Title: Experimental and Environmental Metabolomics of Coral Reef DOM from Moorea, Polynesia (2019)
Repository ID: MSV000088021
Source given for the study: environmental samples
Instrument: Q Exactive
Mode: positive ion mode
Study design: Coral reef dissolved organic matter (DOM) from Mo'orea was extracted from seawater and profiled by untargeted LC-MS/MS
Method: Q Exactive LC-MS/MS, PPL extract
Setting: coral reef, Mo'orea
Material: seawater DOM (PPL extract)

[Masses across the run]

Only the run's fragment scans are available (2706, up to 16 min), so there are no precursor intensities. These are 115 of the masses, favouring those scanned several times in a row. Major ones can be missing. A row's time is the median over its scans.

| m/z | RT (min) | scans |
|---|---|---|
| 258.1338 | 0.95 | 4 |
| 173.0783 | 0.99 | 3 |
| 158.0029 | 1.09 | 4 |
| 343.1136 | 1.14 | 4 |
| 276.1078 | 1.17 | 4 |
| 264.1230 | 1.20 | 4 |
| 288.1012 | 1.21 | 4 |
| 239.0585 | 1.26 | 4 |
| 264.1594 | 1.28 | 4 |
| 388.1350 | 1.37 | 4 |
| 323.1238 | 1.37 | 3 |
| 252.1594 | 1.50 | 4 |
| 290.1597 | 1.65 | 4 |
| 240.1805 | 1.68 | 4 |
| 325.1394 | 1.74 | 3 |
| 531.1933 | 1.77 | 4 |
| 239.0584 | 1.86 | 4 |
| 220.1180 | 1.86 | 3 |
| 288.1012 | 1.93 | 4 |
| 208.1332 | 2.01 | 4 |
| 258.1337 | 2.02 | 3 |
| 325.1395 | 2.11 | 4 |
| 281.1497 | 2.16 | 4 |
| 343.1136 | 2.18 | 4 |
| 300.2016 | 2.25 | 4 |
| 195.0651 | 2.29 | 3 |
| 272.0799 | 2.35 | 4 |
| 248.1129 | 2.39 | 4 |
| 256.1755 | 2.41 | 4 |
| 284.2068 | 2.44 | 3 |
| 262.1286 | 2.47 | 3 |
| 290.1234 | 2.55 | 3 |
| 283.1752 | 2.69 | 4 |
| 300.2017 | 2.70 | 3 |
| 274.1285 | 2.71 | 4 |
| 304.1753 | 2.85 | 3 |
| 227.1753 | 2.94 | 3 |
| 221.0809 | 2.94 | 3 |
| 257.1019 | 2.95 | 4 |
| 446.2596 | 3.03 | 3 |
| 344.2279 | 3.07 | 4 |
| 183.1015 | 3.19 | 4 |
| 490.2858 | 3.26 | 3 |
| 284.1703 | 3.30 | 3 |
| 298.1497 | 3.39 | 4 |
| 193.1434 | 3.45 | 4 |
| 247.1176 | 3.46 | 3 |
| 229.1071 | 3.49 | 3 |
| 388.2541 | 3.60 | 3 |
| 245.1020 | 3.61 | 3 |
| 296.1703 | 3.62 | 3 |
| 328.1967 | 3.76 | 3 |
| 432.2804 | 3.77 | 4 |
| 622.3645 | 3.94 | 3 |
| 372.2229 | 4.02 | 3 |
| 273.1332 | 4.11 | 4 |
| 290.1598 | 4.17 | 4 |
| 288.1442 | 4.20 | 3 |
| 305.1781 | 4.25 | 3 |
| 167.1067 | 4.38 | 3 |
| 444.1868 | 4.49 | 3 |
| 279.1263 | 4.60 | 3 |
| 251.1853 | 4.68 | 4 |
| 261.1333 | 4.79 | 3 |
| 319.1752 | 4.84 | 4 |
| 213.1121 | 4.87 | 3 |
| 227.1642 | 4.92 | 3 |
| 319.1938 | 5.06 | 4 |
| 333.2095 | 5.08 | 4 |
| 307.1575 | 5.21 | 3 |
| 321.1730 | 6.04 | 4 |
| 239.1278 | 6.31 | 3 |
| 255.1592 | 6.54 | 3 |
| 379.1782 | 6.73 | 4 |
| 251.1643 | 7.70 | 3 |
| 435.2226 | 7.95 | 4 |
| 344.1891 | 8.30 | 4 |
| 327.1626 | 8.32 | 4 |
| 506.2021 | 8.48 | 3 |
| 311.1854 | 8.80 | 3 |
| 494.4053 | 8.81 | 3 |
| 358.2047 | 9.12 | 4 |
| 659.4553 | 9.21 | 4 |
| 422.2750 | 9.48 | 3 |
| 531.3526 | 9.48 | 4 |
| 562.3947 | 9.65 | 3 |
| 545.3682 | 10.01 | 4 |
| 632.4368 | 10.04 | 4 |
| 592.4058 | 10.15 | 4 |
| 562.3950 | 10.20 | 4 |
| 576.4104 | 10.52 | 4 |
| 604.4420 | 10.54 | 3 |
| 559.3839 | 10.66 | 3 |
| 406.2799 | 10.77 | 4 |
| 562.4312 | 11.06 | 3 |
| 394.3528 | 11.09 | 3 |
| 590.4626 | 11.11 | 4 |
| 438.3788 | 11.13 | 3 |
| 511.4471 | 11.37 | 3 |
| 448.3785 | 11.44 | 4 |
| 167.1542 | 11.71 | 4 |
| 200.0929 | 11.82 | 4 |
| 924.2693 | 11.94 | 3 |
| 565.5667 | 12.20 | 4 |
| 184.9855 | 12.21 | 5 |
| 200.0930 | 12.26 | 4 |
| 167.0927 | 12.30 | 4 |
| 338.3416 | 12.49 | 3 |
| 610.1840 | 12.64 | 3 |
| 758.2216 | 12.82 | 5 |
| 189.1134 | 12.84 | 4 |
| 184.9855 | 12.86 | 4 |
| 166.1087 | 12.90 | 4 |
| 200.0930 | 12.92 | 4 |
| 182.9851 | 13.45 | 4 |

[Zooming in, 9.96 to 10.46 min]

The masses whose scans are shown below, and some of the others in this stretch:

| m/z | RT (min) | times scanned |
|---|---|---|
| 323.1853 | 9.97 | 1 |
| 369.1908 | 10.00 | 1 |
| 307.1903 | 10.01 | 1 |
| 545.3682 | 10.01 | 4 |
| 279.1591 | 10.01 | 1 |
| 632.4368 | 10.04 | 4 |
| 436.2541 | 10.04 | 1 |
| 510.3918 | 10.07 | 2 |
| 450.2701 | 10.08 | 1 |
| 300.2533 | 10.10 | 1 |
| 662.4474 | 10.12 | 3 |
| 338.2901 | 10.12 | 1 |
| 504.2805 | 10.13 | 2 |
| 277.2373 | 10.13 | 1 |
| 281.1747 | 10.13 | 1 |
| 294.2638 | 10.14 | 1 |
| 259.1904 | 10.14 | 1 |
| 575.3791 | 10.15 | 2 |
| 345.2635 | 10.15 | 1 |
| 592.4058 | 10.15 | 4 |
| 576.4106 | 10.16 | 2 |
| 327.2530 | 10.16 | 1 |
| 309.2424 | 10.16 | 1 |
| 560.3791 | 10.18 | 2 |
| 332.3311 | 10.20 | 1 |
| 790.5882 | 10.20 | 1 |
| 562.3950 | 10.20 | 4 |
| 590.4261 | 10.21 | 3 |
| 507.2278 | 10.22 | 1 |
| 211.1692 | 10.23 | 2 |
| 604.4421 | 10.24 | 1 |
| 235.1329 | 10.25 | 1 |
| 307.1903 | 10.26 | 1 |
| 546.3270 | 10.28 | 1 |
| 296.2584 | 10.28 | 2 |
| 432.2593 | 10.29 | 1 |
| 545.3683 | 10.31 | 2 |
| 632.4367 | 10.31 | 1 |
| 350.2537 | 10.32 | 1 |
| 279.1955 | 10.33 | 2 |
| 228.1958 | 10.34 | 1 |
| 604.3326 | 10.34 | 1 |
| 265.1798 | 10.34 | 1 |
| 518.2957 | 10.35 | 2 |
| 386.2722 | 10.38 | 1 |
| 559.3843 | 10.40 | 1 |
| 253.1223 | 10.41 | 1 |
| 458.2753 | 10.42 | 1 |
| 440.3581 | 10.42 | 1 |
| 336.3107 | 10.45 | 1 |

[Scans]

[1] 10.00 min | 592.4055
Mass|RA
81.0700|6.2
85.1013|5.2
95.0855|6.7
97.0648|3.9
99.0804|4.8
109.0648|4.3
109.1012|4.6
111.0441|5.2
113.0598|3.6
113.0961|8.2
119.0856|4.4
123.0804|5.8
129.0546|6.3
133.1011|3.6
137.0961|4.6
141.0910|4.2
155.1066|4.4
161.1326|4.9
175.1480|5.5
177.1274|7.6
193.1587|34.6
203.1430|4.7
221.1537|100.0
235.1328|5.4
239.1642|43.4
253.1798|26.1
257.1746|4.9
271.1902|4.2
C30H58NO10+; most likely C30H54O10 as [M+NH4]+. No structure assigned.
Peaks: 271.1902: C15H27O4+; 257.1746: C14H25O4+; 253.1798: C15H25O3+; 239.1642: C14H23O3+; 235.1328: C14H19O3+; 221.1537: C14H21O2+; 203.1430: C14H19O+; 193.1587: C13H21O+; 177.1274: C12H17O+; 175.1480: C13H19+; 161.1326: C12H17+; 155.1066: C9H15O2+; 141.0910: C8H13O2+; 137.0961: C9H13O+; 129.0546: C6H9O3+; 123.0804: C8H11O+; 119.0856: C9H11+; 113.0961: C7H13O+; 111.0441: C6H7O2+; 109.1012: C8H13+; 109.0648: C7H9O+; 99.0804: C6H11O+; 95.0855: C7H11+; 85.1013: C6H13+; 81.0700: C6H9+

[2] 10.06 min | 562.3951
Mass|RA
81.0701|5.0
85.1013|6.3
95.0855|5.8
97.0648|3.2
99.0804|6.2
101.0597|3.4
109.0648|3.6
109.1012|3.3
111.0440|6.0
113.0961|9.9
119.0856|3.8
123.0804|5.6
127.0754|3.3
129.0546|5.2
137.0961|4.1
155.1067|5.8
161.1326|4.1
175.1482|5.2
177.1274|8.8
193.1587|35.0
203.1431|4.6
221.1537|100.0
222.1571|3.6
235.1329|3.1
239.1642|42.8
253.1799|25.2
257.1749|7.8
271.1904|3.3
C29H56NO9+; most likely C29H52O9 as [M+NH4]+. No structure assigned.
Peaks: 257.1749: C14H25O4+; 253.1799: C15H25O3+; 239.1642: C14H23O3+; 221.1537: C14H21O2+; 203.1431: C14H19O+; 193.1587: C13H21O+; 177.1274: C12H17O+; 175.1482: C13H19+; 161.1326: C12H17+; 155.1067: C9H15O2+; 137.0961: C9H13O+; 129.0546: C6H9O3+; 123.0804: C8H11O+; 113.0961: C7H13O+; 111.0440: C6H7O2+; 99.0804: C6H11O+; 95.0855: C7H11+; 85.1013: C6H13+; 81.0701: C6H9+

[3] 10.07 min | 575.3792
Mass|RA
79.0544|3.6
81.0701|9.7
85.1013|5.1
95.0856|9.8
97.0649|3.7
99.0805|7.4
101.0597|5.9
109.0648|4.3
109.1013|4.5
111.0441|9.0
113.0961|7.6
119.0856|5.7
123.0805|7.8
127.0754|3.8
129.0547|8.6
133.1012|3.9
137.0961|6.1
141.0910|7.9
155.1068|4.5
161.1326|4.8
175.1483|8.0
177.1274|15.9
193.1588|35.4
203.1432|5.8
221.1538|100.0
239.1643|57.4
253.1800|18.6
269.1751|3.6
Comes out with scan 1, and together they fit one molecule, C30H54O10, as [M+NH4]+ there and [M+H]+ here. The ion is then C30H55O10+.
Peaks: 253.1800: C15H25O3+; 239.1643: C14H23O3+; 221.1538: C14H21O2+; 203.1432: C14H19O+; 193.1588: C13H21O+; 177.1274: C12H17O+; 175.1483: C13H19+; 161.1326: C12H17+; 155.1068: C9H15O2+; 141.0910: C8H13O2+; 137.0961: C9H13O+; 129.0547: C6H9O3+; 123.0805: C8H11O+; 119.0856: C9H11+; 113.0961: C7H13O+; 111.0441: C6H7O2+; 109.1013: C8H13+; 109.0648: C7H9O+; 101.0597: C5H9O2+; 99.0805: C6H11O+; 95.0856: C7H11+; 85.1013: C6H13+; 81.0701: C6H9+

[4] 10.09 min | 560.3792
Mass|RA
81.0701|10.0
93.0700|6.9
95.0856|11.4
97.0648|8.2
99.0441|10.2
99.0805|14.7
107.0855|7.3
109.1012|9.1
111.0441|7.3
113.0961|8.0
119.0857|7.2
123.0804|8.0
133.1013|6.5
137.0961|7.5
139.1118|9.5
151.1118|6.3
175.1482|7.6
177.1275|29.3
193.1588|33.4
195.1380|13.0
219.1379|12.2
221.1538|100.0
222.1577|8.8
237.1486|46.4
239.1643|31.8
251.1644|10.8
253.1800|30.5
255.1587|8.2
C29H54NO9+; most likely C29H50O9 as [M+NH4]+. No structure assigned.
Peaks: 255.1587: C14H23O4+; 253.1800: C15H25O3+; 251.1644: C15H23O3+; 239.1643: C14H23O3+; 237.1486: C14H21O3+; 221.1538: C14H21O2+; 219.1379: C14H19O2+; 195.1380: C12H19O2+; 193.1588: C13H21O+; 177.1275: C12H17O+; 175.1482: C13H19+; 151.1118: C10H15O+; 139.1118: C9H15O+; 137.0961: C9H13O+; 133.1013: C10H13+; 123.0804: C8H11O+; 119.0857: C9H11+; 113.0961: C7H13O+; 111.0441: C6H7O2+; 109.1012: C8H13+; 107.0855: C8H11+; 99.0805: C6H11O+; 99.0441: C5H7O2+; 97.0648: C6H9O+; 95.0856: C7H11+; 93.0700: C7H9+; 81.0701: C6H9+

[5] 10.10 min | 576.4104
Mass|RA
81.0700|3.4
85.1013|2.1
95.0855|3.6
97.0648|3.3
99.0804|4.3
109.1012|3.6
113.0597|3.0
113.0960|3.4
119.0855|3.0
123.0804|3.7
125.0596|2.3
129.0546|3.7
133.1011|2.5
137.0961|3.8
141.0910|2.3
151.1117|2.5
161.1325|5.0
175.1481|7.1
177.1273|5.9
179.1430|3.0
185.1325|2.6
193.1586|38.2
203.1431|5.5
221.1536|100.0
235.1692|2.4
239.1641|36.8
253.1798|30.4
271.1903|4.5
C30H58NO9+; most likely C30H54O9 as [M+NH4]+. No structure assigned.
Peaks: 271.1903: C15H27O4+; 253.1798: C15H25O3+; 239.1641: C14H23O3+; 221.1536: C14H21O2+; 203.1431: C14H19O+; 193.1586: C13H21O+; 177.1273: C12H17O+; 175.1481: C13H19+; 161.1325: C12H17+; 99.0804: C6H11O+

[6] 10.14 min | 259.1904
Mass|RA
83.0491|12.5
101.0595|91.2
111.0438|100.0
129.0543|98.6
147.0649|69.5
[M+H]+ of C14H26O4; probably Mono(2-ethylhexyl) adipate, CCCCC(CC)COC(=O)CCCCC(=O)O or a near isomer. Class: Fatty Acyls.
Possible structures for C14H26O4 [M+H]+ (probability): Mono(2-ethylhexyl) adipate, CCCCC(CC)COC(=O)CCCCC(=O)O: 0.20; Diisobutyl adipate, CC(C)COC(=O)CCCCC(=O)OCC(C)C: 0.04; none of these: 0.76
Peaks: 147.0649: C6H11O4+; 129.0543: C6H9O3+; 111.0438: C6H7O2+; 101.0595: C5H9O2+; 83.0491: C5H7O+

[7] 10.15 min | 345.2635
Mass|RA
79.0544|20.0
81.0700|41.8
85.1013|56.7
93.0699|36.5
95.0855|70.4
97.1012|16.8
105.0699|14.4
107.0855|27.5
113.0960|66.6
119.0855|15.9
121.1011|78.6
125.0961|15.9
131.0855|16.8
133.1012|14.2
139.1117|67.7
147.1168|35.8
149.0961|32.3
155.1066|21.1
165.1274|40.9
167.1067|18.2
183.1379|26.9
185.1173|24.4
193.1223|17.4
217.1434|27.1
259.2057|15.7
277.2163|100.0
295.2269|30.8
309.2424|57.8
A weak lead: FA 18:1;O3 methyl ester, C19H36O5, [M+H]+.
Peaks: 309.2424: C19H33O3+ (loss of 2 H2O); 295.2269: C18H31O3+; 277.2163: C18H29O2+; 259.2057: C18H27O+; 217.1434: C11H21O4+; 185.1173: C10H17O3+; 183.1379: C11H19O2+; 167.1067: C10H15O2+; 165.1274: C11H17O+; 155.1066: C9H15O2+; 149.0961: C10H13O+; 147.1168: C11H15+; 139.1117: C9H15O+; 133.1012: C10H13+; 131.0855: C10H11+; 125.0961: C8H13O+; 119.0855: C9H11+; 113.0960: C7H13O+; 107.0855: C8H11+; 105.0699: C8H9+; 97.1012: C7H13+; 95.0855: C7H11+; 93.0699: C7H9+; 85.1013: C6H13+; 81.0700: C6H9+; 79.0544: C6H7+

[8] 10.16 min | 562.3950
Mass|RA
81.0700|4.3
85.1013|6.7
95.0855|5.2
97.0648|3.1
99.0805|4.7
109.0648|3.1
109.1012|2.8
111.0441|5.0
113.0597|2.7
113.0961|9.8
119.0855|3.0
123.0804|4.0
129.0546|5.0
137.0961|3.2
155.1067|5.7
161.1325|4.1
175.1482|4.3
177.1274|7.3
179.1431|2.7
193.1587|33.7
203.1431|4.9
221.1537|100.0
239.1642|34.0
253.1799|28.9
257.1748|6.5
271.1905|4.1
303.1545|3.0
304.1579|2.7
C29H56NO9+; most likely C29H52O9 as [M+NH4]+. No structure assigned.
Peaks: 271.1905: C15H27O4+; 257.1748: C14H25O4+; 253.1799: C15H25O3+; 239.1642: C14H23O3+; 221.1537: C14H21O2+; 203.1431: C14H19O+; 193.1587: C13H21O+; 177.1274: C12H17O+; 175.1482: C13H19+; 161.1325: C12H17+; 155.1067: C9H15O2+; 129.0546: C6H9O3+; 123.0804: C8H11O+; 113.0961: C7H13O+; 111.0441: C6H7O2+; 99.0805: C6H11O+; 95.0855: C7H11+; 85.1013: C6H13+; 81.0700: C6H9+

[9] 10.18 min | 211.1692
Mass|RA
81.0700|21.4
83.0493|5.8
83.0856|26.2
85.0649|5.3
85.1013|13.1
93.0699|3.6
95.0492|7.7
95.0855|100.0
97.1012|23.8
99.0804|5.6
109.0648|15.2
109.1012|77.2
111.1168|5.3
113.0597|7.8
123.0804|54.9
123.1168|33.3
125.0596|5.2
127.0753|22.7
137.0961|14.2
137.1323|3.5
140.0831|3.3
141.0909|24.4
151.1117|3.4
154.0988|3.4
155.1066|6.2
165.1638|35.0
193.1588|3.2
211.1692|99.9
C13H23O2+; most likely C13H22O2 as [M+H]+. No structure assigned.
Peaks: 211.1692: C13H23O2+ (precursor); 165.1638: C12H21+ (loss of CH2O2); 155.1066: C9H15O2+ (loss of C4H8); 141.0909: C8H13O2+ (loss of C5H10); 137.0961: C9H13O+ (loss of C4H10O); 127.0753: C7H11O2+ (loss of C6H12); 125.0596: C7H9O2+ (loss of C6H14); 123.1168: C9H15+ (loss of C4H8O2); 123.0804: C8H11O+ (loss of C5H12O); 113.0597: C6H9O2+ (loss of C7H14); 111.1168: C8H15+; 109.1012: C8H13+; 109.0648: C7H9O+; 99.0804: C6H11O+; 97.1012: C7H13+; 95.0855: C7H11+; 95.0492: C6H7O+; 85.1013: C6H13+; 85.0649: C5H9O+; 83.0856: C6H11+; 83.0493: C5H7O+; 81.0700: C6H9+

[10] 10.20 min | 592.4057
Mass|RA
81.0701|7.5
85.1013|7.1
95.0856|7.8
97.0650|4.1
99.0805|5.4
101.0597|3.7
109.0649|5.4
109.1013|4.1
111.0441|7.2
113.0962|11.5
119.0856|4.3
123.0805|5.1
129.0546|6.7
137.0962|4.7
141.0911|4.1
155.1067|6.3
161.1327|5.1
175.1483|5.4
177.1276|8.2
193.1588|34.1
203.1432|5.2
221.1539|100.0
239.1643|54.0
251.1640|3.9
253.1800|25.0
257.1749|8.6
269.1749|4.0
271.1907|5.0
C30H58NO10+; most likely C30H54O10 as [M+NH4]+. No structure assigned.
Peaks: 271.1907: C15H27O4+; 257.1749: C14H25O4+; 253.1800: C15H25O3+; 239.1643: C14H23O3+; 221.1539: C14H21O2+; 203.1432: C14H19O+; 193.1588: C13H21O+; 177.1276: C12H17O+; 175.1483: C13H19+; 161.1327: C12H17+; 155.1067: C9H15O2+; 141.0911: C8H13O2+; 137.0962: C9H13O+; 129.0546: C6H9O3+; 123.0805: C8H11O+; 119.0856: C9H11+; 113.0962: C7H13O+; 111.0441: C6H7O2+; 109.1013: C8H13+; 109.0649: C7H9O+; 99.0805: C6H11O+; 97.0650: C6H9O+; 95.0856: C7H11+; 85.1013: C6H13+; 81.0701: C6H9+

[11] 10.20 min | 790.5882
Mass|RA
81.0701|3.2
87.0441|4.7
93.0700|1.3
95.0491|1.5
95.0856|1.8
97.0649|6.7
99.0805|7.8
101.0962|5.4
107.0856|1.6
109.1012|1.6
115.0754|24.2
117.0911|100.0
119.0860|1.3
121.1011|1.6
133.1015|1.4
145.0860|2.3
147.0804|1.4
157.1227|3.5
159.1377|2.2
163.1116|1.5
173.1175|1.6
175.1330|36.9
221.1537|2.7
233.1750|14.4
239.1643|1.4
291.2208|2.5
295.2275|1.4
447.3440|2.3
[M+NH4]+ of C39H80O14, probably CC(O)COC(C)COC(C)COC(C)COC(C)COC(C)COC(C)COC(C)COC(C)COC(C)COC(C)COC(C)COC(C)CO. Class: Organooxygen compounds.
Possible structures for C39H80O14 [M+NH4]+ (probability): CC(O)COC(C)COC(C)COC(C)COC(C)COC(C)COC(C)COC(C)COC(C)COC(C)COC(C)COC(C)COC(C)CO: 0.75; none of these: 0.25
Peaks: 233.1750: C12H25O4+; 175.1330: C9H19O3+; 117.0911: C6H13O2+; 115.0754: C6H11O2+; 101.0962: C6H13O+; 99.0805: C6H11O+; 97.0649: C6H9O+; 87.0441: C4H7O2+

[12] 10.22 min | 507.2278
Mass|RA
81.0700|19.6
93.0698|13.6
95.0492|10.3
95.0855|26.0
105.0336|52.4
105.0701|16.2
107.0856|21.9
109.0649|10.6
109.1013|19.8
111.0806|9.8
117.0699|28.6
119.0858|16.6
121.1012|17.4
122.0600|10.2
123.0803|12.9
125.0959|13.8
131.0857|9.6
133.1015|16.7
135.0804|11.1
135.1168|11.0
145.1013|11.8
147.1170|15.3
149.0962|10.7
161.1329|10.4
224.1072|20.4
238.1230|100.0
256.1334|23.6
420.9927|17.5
C32H31N2O4+; most likely C32H30N2O4 as [M+H]+. No structure assigned. Class: Carboxylic acids and derivatives.
Possible structures for C32H30N2O4 [M+H]+ (probability): Asperphenamate, O=C(NC(COC(=O)C(Cc1ccccc1)NC(=O)c1ccccc1)Cc1ccccc1)c1ccccc1: 0.15; none of these: 0.85
Peaks: 256.1334: C16H18NO2+; 238.1230: C16H16NO+; 224.1072: C15H14NO+; 161.1329: C12H17+; 149.0962: C10H13O+; 147.1170: C11H15+; 145.1013: C11H13+; 135.1168: C10H15+; 135.0804: C9H11O+; 133.1015: C10H13+; 131.0857: C10H11+; 125.0959: C8H13O+; 123.0803: C8H11O+; 122.0600: C7H8NO+; 119.0858: C9H11+; 117.0699: C9H9+; 111.0806: C7H11O+; 109.1013: C8H13+; 109.0649: C7H9O+; 107.0856: C8H11+; 105.0701: C8H9+; 105.0336: C7H5O+; 95.0855: C7H11+; 95.0492: C6H7O+; 93.0698: C7H9+; 81.0700: C6H9+

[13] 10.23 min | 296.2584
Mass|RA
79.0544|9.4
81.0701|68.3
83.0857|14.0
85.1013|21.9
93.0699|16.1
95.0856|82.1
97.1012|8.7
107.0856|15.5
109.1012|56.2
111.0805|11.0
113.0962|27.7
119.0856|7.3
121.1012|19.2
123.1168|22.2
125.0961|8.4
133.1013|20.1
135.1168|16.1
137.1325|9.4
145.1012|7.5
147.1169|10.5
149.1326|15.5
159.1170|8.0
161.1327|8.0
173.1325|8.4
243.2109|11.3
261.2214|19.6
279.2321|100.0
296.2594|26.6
Ion formula C18H34NO2+; adduct and structure open.
Peaks: 296.2594: C18H34NO2+ (precursor); 279.2321: C18H31O2+ (loss of NH3); 261.2214: C18H29O+ (loss of H2O + NH3); 243.2109: C18H27+ (loss of 2 H2O + NH3); 161.1327: C12H17+; 159.1170: C12H15+; 149.1326: C11H17+; 147.1169: C11H15+; 145.1012: C11H13+; 137.1325: C10H17+; 135.1168: C10H15+; 133.1013: C10H13+; 125.0961: C8H13O+; 123.1168: C9H15+; 119.0856: C9H11+; 113.0962: C7H13O+; 111.0805: C7H11O+; 109.1012: C8H13+; 107.0856: C8H11+; 97.1012: C7H13+; 95.0856: C7H11+; 93.0699: C7H9+; 85.1013: C6H13+; 83.0857: C6H11+; 81.0701: C6H9+; 79.0544: C6H7+

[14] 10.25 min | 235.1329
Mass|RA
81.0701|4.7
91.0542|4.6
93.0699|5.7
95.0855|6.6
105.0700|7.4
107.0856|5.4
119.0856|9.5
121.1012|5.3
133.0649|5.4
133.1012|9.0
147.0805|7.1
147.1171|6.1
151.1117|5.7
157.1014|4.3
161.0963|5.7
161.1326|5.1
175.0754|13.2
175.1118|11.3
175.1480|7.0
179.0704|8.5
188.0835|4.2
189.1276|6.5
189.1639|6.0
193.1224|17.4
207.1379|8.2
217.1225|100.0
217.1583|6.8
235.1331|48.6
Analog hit: Terrecyclic Acid | C=C1C(=O)CC2C3CCC(C(=O)O)C12CC3(C)C | [M+H]+ | delta -14.0157 | -CH2. That gives C14H18O3 ([M+H]+). Treat the relationship as a lead only.
Peaks: 235.1331: C14H19O3+ (precursor); 217.1225: C14H17O2+ (loss of H2O); 207.1379: C13H19O2+ (loss of CO); 193.1224: C12H17O2+ (loss of C2H2O); 189.1276: C13H17O+ (loss of CH2O2); 179.0704: C10H11O3+ (loss of C4H8); 175.1118: C12H15O+ (loss of C2H4O2); 175.0754: C11H11O2+ (loss of C3H8O); 161.1326: C12H17+ (loss of C2H2O3); 161.0963: C11H13O+ (loss of C3H6O2); 157.1014: C12H13+ (loss of C2H6O3); 147.1171: C11H15+ (loss of C3H4O3); 147.0805: C10H11O+ (loss of C4H8O2); 133.1012: C10H13+; 133.0649: C9H9O+; 119.0856: C9H11+; 107.0856: C8H11+; 105.0700: C8H9+; 95.0855: C7H11+; 93.0699: C7H9+; 91.0542: C7H7+; 81.0701: C6H9+

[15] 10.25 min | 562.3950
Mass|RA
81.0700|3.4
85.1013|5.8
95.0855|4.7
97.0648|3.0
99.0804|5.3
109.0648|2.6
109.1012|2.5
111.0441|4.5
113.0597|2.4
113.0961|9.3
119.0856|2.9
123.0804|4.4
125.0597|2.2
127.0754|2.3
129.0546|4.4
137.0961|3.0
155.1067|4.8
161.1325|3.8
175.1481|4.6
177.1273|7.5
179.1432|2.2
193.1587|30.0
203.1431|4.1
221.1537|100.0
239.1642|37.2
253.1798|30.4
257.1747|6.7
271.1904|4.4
C29H56NO9+; most likely C29H52O9 as [M+NH4]+. No structure assigned.
Peaks: 271.1904: C15H27O4+; 257.1747: C14H25O4+; 253.1798: C15H25O3+; 239.1642: C14H23O3+; 221.1537: C14H21O2+; 203.1431: C14H19O+; 193.1587: C13H21O+; 177.1273: C12H17O+; 175.1481: C13H19+; 155.1067: C9H15O2+; 129.0546: C6H9O3+; 123.0804: C8H11O+; 113.0961: C7H13O+; 111.0441: C6H7O2+; 99.0804: C6H11O+; 95.0855: C7H11+; 85.1013: C6H13+

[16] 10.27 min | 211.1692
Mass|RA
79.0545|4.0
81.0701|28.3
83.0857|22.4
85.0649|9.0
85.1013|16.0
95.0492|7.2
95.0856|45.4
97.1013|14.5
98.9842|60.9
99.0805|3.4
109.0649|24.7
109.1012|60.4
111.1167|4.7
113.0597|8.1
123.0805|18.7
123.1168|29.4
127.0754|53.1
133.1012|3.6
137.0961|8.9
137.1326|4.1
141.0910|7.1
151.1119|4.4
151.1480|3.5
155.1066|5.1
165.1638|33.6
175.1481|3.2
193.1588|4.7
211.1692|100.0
C13H23O2+; most likely C13H22O2 as [M+H]+. No structure assigned.
Peaks: 211.1692: C13H23O2+ (precursor); 193.1588: C13H21O+ (loss of H2O); 175.1481: C13H19+ (loss of 2 H2O); 165.1638: C12H21+ (loss of CH2O2); 155.1066: C9H15O2+ (loss of C4H8); 151.1480: C11H19+ (loss of C2H4O2); 151.1119: C10H15O+ (loss of C3H8O); 141.0910: C8H13O2+ (loss of C5H10); 137.1326: C10H17+ (loss of C3H6O2); 137.0961: C9H13O+ (loss of C4H10O); 133.1012: C10H13+; 127.0754: C7H11O2+ (loss of C6H12); 123.1168: C9H15+ (loss of C4H8O2); 123.0805: C8H11O+ (loss of C5H12O); 113.0597: C6H9O2+ (loss of C7H14); 111.1167: C8H15+; 109.1012: C8H13+; 109.0649: C7H9O+; 99.0805: C6H11O+; 97.1013: C7H13+; 95.0856: C7H11+; 95.0492: C6H7O+; 85.1013: C6H13+; 85.0649: C5H9O+; 83.0857: C6H11+; 81.0701: C6H9+; 79.0545: C6H7+

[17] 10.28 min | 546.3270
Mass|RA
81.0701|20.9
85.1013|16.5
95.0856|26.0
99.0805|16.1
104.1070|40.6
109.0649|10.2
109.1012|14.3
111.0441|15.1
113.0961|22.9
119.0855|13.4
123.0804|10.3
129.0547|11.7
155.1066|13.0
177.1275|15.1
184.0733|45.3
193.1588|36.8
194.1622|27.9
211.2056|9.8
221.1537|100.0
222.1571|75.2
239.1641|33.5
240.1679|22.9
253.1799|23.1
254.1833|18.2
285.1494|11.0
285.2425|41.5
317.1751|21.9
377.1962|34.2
Low-mass fragments fit 155.1066 C9H15O2+, 129.0547 C6H9O3+, 123.0804 C8H11O+, 119.0855 C9H11+, 113.0961 C7H13O+, 111.0441 C6H7O2+, 109.1012 C8H13+, 109.0649 C7H9O+, 104.1070 C5H14NO+, 99.0805 C6H11O+, 95.0856 C7H11+, 85.1013 C6H13+, 81.0701 C6H9+. Possible markers: 104.1070 (choline).

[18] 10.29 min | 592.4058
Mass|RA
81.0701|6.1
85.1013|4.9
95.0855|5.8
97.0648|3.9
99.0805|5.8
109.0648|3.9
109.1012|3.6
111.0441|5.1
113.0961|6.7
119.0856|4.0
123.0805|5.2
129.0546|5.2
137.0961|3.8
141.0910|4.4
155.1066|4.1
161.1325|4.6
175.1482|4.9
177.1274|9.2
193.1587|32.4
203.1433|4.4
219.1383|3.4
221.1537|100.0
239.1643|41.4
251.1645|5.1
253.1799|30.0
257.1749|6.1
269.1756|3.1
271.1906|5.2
C30H58NO10+; most likely C30H54O10 as [M+NH4]+. No structure assigned.
Peaks: 271.1906: C15H27O4+; 257.1749: C14H25O4+; 253.1799: C15H25O3+; 251.1645: C15H23O3+; 239.1643: C14H23O3+; 221.1537: C14H21O2+; 203.1433: C14H19O+; 193.1587: C13H21O+; 177.1274: C12H17O+; 175.1482: C13H19+; 161.1325: C12H17+; 155.1066: C9H15O2+; 141.0910: C8H13O2+; 129.0546: C6H9O3+; 123.0805: C8H11O+; 113.0961: C7H13O+; 111.0441: C6H7O2+; 99.0805: C6H11O+; 95.0855: C7H11+; 85.1013: C6H13+; 81.0701: C6H9+

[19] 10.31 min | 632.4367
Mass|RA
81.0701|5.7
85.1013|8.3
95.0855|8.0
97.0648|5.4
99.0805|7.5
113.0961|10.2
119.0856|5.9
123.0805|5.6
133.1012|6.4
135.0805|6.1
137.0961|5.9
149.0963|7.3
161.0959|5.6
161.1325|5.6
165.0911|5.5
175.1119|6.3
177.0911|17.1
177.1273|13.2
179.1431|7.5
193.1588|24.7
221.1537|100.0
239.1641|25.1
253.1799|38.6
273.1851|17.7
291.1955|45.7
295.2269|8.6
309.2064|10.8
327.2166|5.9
Tentative formulas, best first: C33H62NO10+, score 0.77. The first would be C33H58O10 as [M+NH4]+. Assuming C33H62NO10+: assigned product ions: 327.2166 C18H31O5+, 309.2064 C18H29O4+, 295.2269 C18H31O3+, 291.1955 C18H27O3+, 273.1851 C18H25O2+, 253.1799 C15H25O3+, 239.1641 C14H23O3+, 221.1537 C14H21O2+, 193.1588 C13H21O+, 179.1431 C12H19O+, 177.1273 C12H17O+, 177.0911 C11H13O2+, 175.1119 C12H15O+, 165.0911 C10H13O2+, 161.1325 C12H17+, 161.0959 C11H13O+, 149.0963 C10H13O+, 137.0961 C9H13O+, 135.0805 C9H11O+, 133.1012 C10H13+, 123.0805 C8H11O+, 119.0856 C9H11+, 113.0961 C7H13O+, 99.0805 C6H11O+, 97.0648 C6H9O+, 95.0855 C7H11+, 85.1013 C6H13+, 81.0701 C6H9+.

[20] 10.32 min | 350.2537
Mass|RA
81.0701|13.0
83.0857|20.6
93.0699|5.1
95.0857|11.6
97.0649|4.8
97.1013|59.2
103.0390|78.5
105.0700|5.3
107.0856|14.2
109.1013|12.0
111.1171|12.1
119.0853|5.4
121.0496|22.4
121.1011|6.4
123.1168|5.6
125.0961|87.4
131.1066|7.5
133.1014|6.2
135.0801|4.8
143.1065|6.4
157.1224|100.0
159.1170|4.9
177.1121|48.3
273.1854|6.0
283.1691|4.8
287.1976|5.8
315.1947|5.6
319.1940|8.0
C17H36NO6+; most likely C17H32O6 as [M+NH4]+. No structure assigned.
Peaks: 177.1121: C8H17O4+; 159.1170: C12H15+; 157.1224: C9H17O2+; 143.1065: C8H15O2+; 135.0801: C9H11O+; 133.1014: C10H13+; 131.1066: C7H15O2+; 125.0961: C8H13O+; 123.1168: C9H15+; 121.0496: C4H9O4+; 119.0853: C9H11+; 111.1171: C8H15+; 109.1013: C8H13+; 107.0856: C8H11+; 105.0700: C8H9+; 103.0390: C4H7O3+; 97.1013: C7H13+; 97.0649: C6H9O+; 95.0857: C7H11+; 93.0699: C7H9+; 83.0857: C6H11+; 81.0701: C6H9+

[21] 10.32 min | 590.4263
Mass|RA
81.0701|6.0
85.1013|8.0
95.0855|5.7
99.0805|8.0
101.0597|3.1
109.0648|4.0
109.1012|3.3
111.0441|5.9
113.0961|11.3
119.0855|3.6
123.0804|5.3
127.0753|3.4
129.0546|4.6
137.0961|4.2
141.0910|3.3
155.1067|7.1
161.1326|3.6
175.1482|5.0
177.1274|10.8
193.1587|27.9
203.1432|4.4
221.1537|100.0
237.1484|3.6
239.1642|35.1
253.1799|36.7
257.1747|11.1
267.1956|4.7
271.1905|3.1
C31H60NO9+; most likely C31H56O9 as [M+NH4]+. No structure assigned.
Peaks: 267.1956: C16H27O3+; 257.1747: C14H25O4+; 253.1799: C15H25O3+; 239.1642: C14H23O3+; 221.1537: C14H21O2+; 203.1432: C14H19O+; 193.1587: C13H21O+; 177.1274: C12H17O+; 175.1482: C13H19+; 155.1067: C9H15O2+; 137.0961: C9H13O+; 129.0546: C6H9O3+; 123.0804: C8H11O+; 113.0961: C7H13O+; 111.0441: C6H7O2+; 99.0805: C6H11O+; 95.0855: C7H11+; 85.1013: C6H13+; 81.0701: C6H9+

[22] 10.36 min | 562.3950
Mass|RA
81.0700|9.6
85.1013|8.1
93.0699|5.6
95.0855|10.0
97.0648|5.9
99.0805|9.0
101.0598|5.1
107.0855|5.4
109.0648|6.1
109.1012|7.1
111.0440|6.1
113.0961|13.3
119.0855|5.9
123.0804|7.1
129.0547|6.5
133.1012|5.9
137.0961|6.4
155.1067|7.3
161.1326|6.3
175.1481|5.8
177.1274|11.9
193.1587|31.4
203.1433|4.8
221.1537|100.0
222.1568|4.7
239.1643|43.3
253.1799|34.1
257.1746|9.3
C29H56NO9+; most likely C29H52O9 as [M+NH4]+. No structure assigned.
Peaks: 257.1746: C14H25O4+; 253.1799: C15H25O3+; 239.1643: C14H23O3+; 221.1537: C14H21O2+; 203.1433: C14H19O+; 193.1587: C13H21O+; 177.1274: C12H17O+; 175.1481: C13H19+; 161.1326: C12H17+; 155.1067: C9H15O2+; 137.0961: C9H13O+; 133.1012: C10H13+; 129.0547: C6H9O3+; 123.0804: C8H11O+; 119.0855: C9H11+; 113.0961: C7H13O+; 111.0440: C6H7O2+; 109.1012: C8H13+; 109.0648: C7H9O+; 107.0855: C8H11+; 101.0598: C5H9O2+; 99.0805: C6H11O+; 97.0648: C6H9O+; 95.0855: C7H11+; 93.0699: C7H9+; 85.1013: C6H13+; 81.0700: C6H9+

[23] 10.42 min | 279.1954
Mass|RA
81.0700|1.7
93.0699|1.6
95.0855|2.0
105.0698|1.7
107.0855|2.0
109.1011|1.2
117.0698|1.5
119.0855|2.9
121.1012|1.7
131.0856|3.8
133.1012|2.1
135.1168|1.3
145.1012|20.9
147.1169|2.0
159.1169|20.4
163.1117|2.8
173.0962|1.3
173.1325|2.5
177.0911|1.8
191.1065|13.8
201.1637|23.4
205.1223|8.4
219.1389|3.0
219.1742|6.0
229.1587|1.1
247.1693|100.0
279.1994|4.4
Ion formula C17H27O3+; adduct and structure open.
Peaks: 247.1693: C16H23O2+ (loss of CH4O); 219.1742: C15H23O+ (loss of C2H4O2); 205.1223: C13H17O2+ (loss of C4H10O); 201.1637: C15H21+ (loss of C2H6O3); 191.1065: C12H15O2+ (loss of C5H12O); 159.1169: C12H15+; 145.1012: C11H13+

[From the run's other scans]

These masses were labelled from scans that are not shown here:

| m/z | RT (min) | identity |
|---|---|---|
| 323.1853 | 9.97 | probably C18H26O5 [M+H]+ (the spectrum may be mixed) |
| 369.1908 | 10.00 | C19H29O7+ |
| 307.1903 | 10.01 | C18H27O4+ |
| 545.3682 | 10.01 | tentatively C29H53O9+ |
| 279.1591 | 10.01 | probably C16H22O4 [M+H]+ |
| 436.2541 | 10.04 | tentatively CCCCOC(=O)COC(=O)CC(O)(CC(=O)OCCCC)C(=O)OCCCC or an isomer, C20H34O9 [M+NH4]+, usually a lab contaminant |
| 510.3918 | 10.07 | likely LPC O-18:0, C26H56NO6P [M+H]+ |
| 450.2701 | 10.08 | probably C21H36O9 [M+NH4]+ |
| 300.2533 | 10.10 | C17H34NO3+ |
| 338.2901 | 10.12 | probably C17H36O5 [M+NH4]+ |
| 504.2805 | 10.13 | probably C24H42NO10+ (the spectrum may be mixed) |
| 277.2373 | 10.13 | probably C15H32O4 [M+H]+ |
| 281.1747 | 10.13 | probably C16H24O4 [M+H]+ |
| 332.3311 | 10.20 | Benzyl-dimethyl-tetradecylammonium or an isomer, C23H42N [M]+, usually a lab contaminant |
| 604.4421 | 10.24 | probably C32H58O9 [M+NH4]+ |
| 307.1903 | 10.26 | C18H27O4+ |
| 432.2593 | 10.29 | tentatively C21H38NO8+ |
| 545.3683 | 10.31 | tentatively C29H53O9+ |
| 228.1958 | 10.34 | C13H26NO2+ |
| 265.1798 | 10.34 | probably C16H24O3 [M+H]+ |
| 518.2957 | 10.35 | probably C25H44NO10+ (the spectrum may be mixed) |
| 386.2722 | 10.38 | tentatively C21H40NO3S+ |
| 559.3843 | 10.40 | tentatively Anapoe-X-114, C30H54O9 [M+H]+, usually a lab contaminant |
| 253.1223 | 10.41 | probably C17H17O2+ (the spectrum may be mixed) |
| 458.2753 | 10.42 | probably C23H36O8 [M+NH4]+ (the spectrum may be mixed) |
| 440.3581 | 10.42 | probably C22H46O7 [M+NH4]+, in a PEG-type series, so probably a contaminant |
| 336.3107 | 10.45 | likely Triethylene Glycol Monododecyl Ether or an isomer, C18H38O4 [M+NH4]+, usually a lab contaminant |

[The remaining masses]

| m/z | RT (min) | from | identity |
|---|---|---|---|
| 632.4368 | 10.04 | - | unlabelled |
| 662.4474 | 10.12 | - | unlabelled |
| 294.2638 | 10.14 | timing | probably [M+NH4]+ of the molecule that gives 277.2373 (C15H32O4) |
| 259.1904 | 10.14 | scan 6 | likely Mono(2-ethylhexyl) adipate or an isomer, C14H26O4 [M+H]+, usually a lab contaminant |
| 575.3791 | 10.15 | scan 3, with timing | probably [M+H]+ of the molecule that gives 592.4058 (C30H54O10) |
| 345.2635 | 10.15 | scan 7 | tentatively FA 18:1;O3 methyl ester, C19H36O5 [M+H]+ |
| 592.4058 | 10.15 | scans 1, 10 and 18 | probably C30H54O10 [M+NH4]+ |
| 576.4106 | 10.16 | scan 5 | probably C30H54O9 [M+NH4]+, in a PEG-type series, so probably a contaminant |
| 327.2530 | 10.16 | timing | probably [M+H-H2O]+ of the molecule that gives 345.2635 (tentatively FA 18:1;O3 methyl ester) |
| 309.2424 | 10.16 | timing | probably [M+H-2H2O]+ of the molecule that gives 345.2635 (tentatively FA 18:1;O3 methyl ester) |
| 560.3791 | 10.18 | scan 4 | probably C29H50O9 [M+NH4]+ |
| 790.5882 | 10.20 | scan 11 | likely CC(O)COC(C)COC(C)COC(C)COC(C)COC(C)COC(C)COC(C)COC(C)COC(C)COC(C)COC(C)COC(C)CO, C39H80O14 [M+NH4]+, usually a lab contaminant |
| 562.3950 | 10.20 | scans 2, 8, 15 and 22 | probably C29H52O9 [M+NH4]+ |
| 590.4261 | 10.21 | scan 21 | probably C31H56O9 [M+NH4]+, in a PEG-type series, so probably a contaminant |
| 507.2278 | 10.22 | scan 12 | probably C32H30N2O4 [M+H]+ |
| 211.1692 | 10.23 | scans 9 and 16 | probably C13H22O2 [M+H]+ |
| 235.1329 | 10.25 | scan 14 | probably C14H18O3 [M+H]+ |
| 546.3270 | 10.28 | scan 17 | unlabelled |
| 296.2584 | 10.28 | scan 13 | C18H34NO2+ |
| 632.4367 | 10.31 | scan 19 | unlabelled |
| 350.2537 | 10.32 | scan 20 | probably C17H32O6 [M+NH4]+ |
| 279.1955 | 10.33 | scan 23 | C17H27O3+ |
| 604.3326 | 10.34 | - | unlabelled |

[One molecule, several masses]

- At 10.13 min, 2 masses probably come from one molecule, C15H32O4: 277.2373 [M+H]+ and 294.2638 [M+NH4]+.
- At 10.15 min, 3 masses probably come from one molecule, tentatively FA 18:1;O3 methyl ester (C19H36O5): 345.2635 [M+H]+, 327.2530 [M+H-H2O]+ and 309.2424 [M+H-2H2O]+.
- At 10.15 min, 2 masses probably come from one molecule, C30H54O10: 592.4058 [M+NH4]+ and 575.3791 [M+H]+.